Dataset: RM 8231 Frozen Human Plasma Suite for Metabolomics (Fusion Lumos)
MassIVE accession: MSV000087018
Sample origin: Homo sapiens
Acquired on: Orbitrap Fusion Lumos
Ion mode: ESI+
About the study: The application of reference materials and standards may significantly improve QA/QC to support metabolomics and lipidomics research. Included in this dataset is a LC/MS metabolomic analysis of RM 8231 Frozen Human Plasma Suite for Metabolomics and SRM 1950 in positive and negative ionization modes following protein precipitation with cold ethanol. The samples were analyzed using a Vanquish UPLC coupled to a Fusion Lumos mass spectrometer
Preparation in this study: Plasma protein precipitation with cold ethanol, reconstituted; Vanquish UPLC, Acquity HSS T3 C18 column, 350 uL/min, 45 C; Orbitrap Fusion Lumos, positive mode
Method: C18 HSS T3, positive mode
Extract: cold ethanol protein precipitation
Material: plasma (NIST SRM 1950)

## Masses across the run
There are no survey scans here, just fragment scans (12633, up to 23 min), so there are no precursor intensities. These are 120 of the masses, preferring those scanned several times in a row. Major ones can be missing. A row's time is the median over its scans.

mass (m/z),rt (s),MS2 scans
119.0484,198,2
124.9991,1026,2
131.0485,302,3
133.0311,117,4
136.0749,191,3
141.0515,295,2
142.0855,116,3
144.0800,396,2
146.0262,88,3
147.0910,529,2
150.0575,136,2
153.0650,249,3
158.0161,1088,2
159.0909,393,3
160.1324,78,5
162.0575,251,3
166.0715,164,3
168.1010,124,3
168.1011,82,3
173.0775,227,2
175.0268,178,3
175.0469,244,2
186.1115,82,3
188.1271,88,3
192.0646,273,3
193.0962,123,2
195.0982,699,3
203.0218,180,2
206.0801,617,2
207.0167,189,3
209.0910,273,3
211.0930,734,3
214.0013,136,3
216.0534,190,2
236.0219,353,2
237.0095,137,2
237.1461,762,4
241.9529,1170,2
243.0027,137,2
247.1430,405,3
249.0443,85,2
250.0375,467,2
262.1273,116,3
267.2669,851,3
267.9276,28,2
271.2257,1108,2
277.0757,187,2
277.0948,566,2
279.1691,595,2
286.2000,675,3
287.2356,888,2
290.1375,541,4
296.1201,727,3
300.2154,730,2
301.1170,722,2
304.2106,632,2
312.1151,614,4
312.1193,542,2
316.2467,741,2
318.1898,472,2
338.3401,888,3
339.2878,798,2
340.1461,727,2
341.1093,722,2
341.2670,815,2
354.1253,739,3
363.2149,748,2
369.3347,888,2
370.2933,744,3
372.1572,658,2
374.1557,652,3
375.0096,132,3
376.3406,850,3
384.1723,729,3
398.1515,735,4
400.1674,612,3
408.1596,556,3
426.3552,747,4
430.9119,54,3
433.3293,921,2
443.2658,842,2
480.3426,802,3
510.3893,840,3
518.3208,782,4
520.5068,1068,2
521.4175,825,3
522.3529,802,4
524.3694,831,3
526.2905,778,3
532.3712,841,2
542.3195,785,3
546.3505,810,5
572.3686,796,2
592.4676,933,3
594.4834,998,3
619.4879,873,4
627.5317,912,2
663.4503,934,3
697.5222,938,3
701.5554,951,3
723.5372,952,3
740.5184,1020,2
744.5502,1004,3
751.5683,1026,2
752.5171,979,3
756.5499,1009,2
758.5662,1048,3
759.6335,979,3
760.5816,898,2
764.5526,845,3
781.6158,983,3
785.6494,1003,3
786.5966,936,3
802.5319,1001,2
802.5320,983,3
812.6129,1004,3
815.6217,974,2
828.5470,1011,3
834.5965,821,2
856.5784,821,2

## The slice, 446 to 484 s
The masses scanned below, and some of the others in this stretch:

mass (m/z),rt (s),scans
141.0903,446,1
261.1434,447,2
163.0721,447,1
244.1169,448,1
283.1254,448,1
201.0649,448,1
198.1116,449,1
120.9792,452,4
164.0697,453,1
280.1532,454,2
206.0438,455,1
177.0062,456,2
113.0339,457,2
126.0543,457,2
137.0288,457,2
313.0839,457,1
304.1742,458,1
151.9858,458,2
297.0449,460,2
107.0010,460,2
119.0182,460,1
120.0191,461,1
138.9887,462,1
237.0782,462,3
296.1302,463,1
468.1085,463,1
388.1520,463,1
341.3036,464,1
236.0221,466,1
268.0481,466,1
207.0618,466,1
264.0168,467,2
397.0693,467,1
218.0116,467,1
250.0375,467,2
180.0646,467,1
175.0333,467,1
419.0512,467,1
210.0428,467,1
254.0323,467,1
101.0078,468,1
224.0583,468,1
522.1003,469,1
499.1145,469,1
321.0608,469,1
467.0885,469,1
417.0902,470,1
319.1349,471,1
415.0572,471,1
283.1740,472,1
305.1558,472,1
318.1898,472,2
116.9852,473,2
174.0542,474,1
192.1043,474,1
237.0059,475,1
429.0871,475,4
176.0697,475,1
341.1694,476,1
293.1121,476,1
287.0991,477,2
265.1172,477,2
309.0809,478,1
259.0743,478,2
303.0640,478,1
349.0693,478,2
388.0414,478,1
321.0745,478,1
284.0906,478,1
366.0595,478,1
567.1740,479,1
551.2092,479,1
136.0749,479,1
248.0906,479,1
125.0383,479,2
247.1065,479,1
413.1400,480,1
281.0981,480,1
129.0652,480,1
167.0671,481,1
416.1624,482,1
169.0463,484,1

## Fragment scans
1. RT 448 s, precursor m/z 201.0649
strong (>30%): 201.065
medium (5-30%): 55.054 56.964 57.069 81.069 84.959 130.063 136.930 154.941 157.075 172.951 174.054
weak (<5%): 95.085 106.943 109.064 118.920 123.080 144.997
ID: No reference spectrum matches. No confident formula. Losses from the precursor: HCN to 174.054, CO2 to 157.075. Fragments with one fitting formula: 157.075 C10H9N2+, 123.080 C8H11O+, 109.064 C7H9O+, 95.085 C7H11+, 81.069 C6H9+, 55.054 C4H7+.

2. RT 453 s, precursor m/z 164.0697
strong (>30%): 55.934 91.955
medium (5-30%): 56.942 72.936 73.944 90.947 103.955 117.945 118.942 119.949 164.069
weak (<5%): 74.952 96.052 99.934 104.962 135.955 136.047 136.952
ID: Tentative composition C9H10NO2+. Much of the strong signal is not assigned to this ion.

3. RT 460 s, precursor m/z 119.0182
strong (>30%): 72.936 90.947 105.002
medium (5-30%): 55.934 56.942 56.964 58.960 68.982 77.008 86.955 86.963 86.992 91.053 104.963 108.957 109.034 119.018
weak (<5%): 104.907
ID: Reads as magnesium adduct ion (MgC2H7O4+).

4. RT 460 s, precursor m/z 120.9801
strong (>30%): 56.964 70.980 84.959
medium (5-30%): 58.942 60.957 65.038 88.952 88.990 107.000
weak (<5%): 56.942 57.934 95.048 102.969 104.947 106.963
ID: Likely inorganic or metal-containing ion.

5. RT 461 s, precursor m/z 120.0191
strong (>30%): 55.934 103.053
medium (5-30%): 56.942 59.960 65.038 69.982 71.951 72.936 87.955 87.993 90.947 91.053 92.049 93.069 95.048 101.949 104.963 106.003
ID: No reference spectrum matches. No confident formula. Losses from the precursor: CH4O to 87.993. Fragments with one fitting formula: 65.038 C5H5+.

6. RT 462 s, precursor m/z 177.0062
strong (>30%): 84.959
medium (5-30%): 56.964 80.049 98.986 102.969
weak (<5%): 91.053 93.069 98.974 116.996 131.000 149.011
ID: Reads as calcium adduct ion (CaC4H9O5+).

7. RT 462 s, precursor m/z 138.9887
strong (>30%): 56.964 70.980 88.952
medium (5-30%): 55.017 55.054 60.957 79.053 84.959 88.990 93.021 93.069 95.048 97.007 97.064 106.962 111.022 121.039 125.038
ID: Reads as calcium adduct ion (CaC5H7S+).

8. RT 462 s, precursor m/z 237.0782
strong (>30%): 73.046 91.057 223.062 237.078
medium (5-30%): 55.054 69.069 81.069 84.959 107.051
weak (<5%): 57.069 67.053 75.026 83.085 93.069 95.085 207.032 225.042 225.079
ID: Likely siloxane background ion.

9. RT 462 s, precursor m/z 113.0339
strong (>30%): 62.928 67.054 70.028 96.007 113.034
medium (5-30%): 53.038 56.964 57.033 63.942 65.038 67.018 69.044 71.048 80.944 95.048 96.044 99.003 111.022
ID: Composition C4H5N2O2+; not identified further. A better scan would help confirm this.

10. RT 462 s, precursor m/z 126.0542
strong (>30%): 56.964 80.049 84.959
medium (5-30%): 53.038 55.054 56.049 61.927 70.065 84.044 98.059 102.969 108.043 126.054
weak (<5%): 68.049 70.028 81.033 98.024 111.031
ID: Likely formula C6H7NO2 ([M+H]+, ion C6H8NO2+). Much of the strong signal is not assigned to this ion.

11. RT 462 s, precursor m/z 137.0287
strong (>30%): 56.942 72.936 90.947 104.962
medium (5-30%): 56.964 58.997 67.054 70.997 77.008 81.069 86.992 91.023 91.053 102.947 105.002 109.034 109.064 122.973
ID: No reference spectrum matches. No confident formula. Losses from the precursor: CH4O to 105.002, CH2O2 to 91.023, C2H4O2 to 77.008. Fragments with one fitting formula: 91.053 C7H7+.

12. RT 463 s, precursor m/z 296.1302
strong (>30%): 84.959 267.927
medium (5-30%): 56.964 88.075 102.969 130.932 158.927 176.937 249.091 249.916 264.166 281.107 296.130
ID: Composition C15H22NO3S+; not identified further. A better scan would help confirm this. Much of the strong signal is not assigned to this ion.

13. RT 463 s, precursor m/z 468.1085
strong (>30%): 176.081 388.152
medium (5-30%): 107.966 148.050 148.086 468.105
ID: Likely formula C19H22ClN5O5S ([M+H]+, ion C19H23ClN5O5S+). Class: Diazinanes.
Assigned peaks: 107.966 C2H3ClNS+; 148.050 C7H6N3O+; 148.086 C8H10N3+; 176.081 C9H10N3O+; 388.152 C19H23ClN5O2+ loss of SO3; 468.105 C19H23ClN5O5S+ precursor
Ranked candidates for C19H22ClN5O5S [M+H]+: O=c1n(CCCN2CCN(c3ccc(OS(=O)(=O)O)c(Cl)c3)CC2)nc2ccccn12 (in silico) (0.14); O=c1n(CCCN2CCN(c3ccc(Cl)c(OS(=O)(=O)O)c3)CC2)nc2ccccn12 (in silico) (0.08); none of these (0.78)

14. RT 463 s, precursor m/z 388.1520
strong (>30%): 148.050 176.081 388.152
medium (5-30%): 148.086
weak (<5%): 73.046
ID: [M+H]+ of C19H22ClN5O2; a weak lead is 4'-hydroxytrazodone, O=c1n(CCCN2CCN(c3ccc(O)c(Cl)c3)CC2)nc2ccccn12 or something close to it. Class: Diazinanes.
Assigned peaks: 148.050 C7H6N3O+; 148.086 C8H10N3+; 176.081 C9H10N3O+; 388.152 C19H23ClN5O2+ precursor
Ranked candidates for C19H22ClN5O2 [M+H]+: 4'-hydroxytrazodone, O=c1n(CCCN2CCN(c3ccc(O)c(Cl)c3)CC2)nc2ccccn12 (0.37); O=c1n(CCC[N+]2([O-])CCN(c3cccc(Cl)c3)CC2)nc2ccccn12 (0.04); none of these (0.59)

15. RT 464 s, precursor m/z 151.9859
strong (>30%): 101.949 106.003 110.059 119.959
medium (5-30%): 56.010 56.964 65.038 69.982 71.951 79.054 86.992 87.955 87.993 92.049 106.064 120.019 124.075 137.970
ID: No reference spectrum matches. No confident formula. Losses from the precursor: CH4O to 119.959.

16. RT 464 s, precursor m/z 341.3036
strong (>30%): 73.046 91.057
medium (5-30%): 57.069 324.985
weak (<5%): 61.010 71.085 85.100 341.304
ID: Composition C21H41O3+; not identified further. A better scan would help confirm this. Much of the strong signal is not assigned to this ion.

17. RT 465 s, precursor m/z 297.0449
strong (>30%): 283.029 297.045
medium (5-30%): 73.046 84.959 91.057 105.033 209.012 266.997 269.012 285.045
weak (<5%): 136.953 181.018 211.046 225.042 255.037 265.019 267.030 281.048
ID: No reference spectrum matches. Ranked ion formulas (unconfirmed): C13H14ClN2O2S+ 0.31.

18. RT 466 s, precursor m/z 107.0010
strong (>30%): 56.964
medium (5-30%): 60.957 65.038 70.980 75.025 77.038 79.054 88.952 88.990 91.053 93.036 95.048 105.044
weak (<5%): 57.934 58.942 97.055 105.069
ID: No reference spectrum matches. No confident formula. Losses from the precursor: 2 H2O to 70.980.

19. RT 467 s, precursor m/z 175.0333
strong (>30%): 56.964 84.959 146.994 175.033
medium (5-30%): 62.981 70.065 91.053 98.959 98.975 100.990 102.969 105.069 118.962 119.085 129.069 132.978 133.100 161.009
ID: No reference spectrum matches. No confident formula.

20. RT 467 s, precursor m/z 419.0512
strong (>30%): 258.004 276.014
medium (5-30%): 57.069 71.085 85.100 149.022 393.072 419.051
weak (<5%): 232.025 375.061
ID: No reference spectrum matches. No confident formula. Fragments with one fitting formula: 85.100 C6H13+, 71.085 C5H11+, 57.069 C4H9+.

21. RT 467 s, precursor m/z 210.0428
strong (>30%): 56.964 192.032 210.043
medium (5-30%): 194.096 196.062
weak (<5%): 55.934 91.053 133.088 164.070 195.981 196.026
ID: Reads as calcium adduct ion (CaC8H12NO3+).

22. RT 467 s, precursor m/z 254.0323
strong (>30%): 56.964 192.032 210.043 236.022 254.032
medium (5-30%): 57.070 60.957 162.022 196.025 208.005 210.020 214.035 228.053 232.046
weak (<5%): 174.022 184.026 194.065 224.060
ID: Reads as calcium adduct ion (CaC10H11N2O2Na+).

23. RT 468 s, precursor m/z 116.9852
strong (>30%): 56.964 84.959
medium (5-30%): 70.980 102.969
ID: Likely inorganic or metal-containing ion.

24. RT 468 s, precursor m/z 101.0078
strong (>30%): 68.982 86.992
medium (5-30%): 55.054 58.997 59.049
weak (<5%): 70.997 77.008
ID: Reads as magnesium adduct ion (MgC2H5O3+).

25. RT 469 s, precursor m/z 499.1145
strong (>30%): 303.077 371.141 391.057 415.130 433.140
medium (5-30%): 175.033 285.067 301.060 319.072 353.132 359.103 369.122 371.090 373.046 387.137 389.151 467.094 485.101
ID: Reads as iron adduct ion (FeC17H33NO10S+).

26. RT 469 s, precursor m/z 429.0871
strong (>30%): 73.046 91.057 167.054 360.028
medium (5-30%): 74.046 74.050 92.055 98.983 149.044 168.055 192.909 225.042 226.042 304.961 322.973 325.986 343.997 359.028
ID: Likely siloxane background ion. A better scan would help confirm this.

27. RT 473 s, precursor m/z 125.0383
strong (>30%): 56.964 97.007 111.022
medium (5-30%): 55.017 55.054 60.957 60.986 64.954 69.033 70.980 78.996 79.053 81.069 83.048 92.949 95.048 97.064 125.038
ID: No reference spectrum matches. No confident formula. Losses from the precursor: C2H4 to 97.007, C2H6O to 78.996.

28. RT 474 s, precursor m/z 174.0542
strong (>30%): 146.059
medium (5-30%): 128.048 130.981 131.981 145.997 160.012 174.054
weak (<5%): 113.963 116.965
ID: Likely formula C10H7NO2 ([M+H]+, ion C10H8NO2+). A better scan would help confirm this.
Assigned peaks: 128.048 C9H6N+ loss of CH2O2; 146.059 C9H8NO+ loss of CO; 174.054 C10H8NO2+ precursor

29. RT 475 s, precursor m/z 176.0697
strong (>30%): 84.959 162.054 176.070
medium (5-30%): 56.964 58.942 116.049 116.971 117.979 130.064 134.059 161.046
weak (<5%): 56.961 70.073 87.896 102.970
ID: Likely formula C10H9NO2 ([M+H]+, ion C10H10NO2+).

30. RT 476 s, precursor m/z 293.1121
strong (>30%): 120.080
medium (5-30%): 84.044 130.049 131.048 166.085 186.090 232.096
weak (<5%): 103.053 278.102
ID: Composition C14H17N2O5+; not identified further. Class: Carboxylic acids and derivatives.
Assigned peaks: 84.044 C4H6NO+; 120.080 C8H10N+; 130.049 C5H8NO3+; 131.048 C9H7O+; 166.085 C9H12NO2+; 186.090 C12H12NO+

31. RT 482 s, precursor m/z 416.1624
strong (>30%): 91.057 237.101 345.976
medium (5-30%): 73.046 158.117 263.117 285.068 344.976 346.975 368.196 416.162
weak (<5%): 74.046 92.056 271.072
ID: Likely formula C21H25N3O4S ([M+H]+, ion C21H26N3O4S+). Class: Benzothiazepines.
Assigned peaks: 91.057 C4H11S+; 158.117 C8H16NO2+; 416.162 C21H26N3O4S+ precursor

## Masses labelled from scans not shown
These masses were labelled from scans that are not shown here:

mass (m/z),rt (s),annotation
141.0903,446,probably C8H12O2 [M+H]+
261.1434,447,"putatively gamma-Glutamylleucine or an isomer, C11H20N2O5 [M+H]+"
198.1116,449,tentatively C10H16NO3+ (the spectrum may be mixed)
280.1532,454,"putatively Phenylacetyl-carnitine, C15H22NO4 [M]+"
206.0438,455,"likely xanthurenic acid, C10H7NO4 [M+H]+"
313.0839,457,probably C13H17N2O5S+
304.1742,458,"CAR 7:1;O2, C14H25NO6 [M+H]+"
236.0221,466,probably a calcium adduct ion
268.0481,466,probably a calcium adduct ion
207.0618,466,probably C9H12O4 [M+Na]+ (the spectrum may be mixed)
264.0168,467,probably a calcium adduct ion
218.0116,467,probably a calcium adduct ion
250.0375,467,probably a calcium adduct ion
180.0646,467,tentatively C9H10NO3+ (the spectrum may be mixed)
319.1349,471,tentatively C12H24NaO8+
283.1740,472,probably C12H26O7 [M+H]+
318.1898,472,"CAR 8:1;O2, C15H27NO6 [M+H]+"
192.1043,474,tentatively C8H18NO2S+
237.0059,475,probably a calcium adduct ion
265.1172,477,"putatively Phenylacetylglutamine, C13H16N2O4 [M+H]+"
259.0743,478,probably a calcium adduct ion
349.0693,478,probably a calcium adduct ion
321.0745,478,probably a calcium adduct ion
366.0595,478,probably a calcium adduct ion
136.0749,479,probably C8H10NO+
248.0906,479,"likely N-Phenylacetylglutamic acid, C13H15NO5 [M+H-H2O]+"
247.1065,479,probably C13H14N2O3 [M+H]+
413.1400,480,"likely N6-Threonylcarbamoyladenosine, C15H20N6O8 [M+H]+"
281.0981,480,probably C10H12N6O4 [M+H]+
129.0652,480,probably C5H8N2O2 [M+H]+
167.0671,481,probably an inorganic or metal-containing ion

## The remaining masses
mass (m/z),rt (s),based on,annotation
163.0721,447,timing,probably [M+Na]+ of the molecule that gives 141.0903 (C8H12O2)
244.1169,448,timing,probably [M+H-NH3]+ of the molecule that gives 261.1434 (putatively gamma-Glutamylleucine or an isomer)
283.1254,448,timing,probably [M+Na]+ of the molecule that gives 261.1434 (putatively gamma-Glutamylleucine or an isomer)
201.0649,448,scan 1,unlabelled
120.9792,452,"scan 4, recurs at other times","probably an inorganic or metal-containing ion (perhaps background, or a peak's tail)"
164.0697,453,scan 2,tentatively C9H10NO2+ (the spectrum may be mixed)
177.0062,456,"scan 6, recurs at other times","probably a calcium adduct ion (perhaps background, or a peak's tail)"
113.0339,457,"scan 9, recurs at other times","probably C4H5N2O2+ (perhaps background, or a peak's tail)"
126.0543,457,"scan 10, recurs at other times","probably C6H7NO2 [M+H]+ (the spectrum may be mixed) (perhaps background, or a peak's tail)"
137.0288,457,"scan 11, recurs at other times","unlabelled (perhaps background, or a peak's tail)"
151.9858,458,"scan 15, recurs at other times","unlabelled (perhaps background, or a peak's tail)"
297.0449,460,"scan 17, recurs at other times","unlabelled (perhaps background, or a peak's tail)"
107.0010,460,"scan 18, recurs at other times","unlabelled (perhaps background, or a peak's tail)"
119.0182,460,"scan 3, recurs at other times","probably a magnesium adduct ion (perhaps background, or a peak's tail)"
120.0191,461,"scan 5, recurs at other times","unlabelled (perhaps background, or a peak's tail)"
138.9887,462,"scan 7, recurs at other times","probably a calcium adduct ion (perhaps background, or a peak's tail)"
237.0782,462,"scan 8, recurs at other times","probably a siloxane background ion (perhaps background, or a peak's tail)"
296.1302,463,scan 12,probably C15H22NO3S+ (the spectrum may be mixed)
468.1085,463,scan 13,probably C19H22ClN5O5S [M+H]+
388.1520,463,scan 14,"tentatively 4'-hydroxytrazodone or an isomer, C19H22ClN5O2 [M+H]+"
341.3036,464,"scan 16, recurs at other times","probably C21H41O3+ (the spectrum may be mixed) (perhaps background, or a peak's tail)"
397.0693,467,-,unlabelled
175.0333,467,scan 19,unlabelled
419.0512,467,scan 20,unlabelled
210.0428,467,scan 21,probably a calcium adduct ion
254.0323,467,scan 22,probably a calcium adduct ion
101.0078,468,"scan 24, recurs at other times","probably a magnesium adduct ion (perhaps background, or a peak's tail)"
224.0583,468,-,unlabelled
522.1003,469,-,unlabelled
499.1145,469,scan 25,probably an iron adduct ion
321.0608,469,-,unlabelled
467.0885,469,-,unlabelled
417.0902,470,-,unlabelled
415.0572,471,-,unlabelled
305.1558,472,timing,probably [M+Na]+ of the molecule that gives 283.1740 (C12H26O7)
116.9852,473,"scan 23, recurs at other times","probably an inorganic or metal-containing ion (perhaps background, or a peak's tail)"
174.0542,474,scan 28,probably C10H7NO2 [M+H]+
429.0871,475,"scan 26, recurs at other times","probably a siloxane background ion (perhaps background, or a peak's tail)"
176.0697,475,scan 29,probably C10H9NO2 [M+H]+
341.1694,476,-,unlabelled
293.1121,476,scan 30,C14H17N2O5+
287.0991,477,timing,probably [M+Na]+ of the molecule that gives 265.1172 (putatively Phenylacetylglutamine)
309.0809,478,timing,probably [M+2Na-H]+ of the molecule that gives 265.1172 (putatively Phenylacetylglutamine)
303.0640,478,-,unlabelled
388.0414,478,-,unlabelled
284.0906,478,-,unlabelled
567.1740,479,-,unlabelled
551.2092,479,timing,probably [2M+Na]+ of the molecule that gives 265.1172 (putatively Phenylacetylglutamine)
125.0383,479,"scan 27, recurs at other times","unlabelled (perhaps background, or a peak's tail)"
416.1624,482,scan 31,probably C21H25N3O4S [M+H]+
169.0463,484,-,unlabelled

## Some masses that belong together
- At 446 s, 2 masses probably come from one molecule, C8H12O2: 141.0903 [M+H]+ and 163.0721 [M+Na]+.
- At 447 s, 3 masses probably come from one molecule, putatively gamma-Glutamylleucine or an isomer (C11H20N2O5): 261.1434 [M+H]+, 283.1254 [M+Na]+ and 244.1169 [M+H-NH3]+.
- At 472 s, 2 masses probably come from one molecule, C12H26O7: 283.1740 [M+H]+ and 305.1558 [M+Na]+.
- At 477 s, 4 masses probably come from one molecule, putatively Phenylacetylglutamine (C13H16N2O4): 265.1172 [M+H]+, 287.0991 [M+Na]+, 309.0809 [M+2Na-H]+ and 551.2092 [2M+Na]+.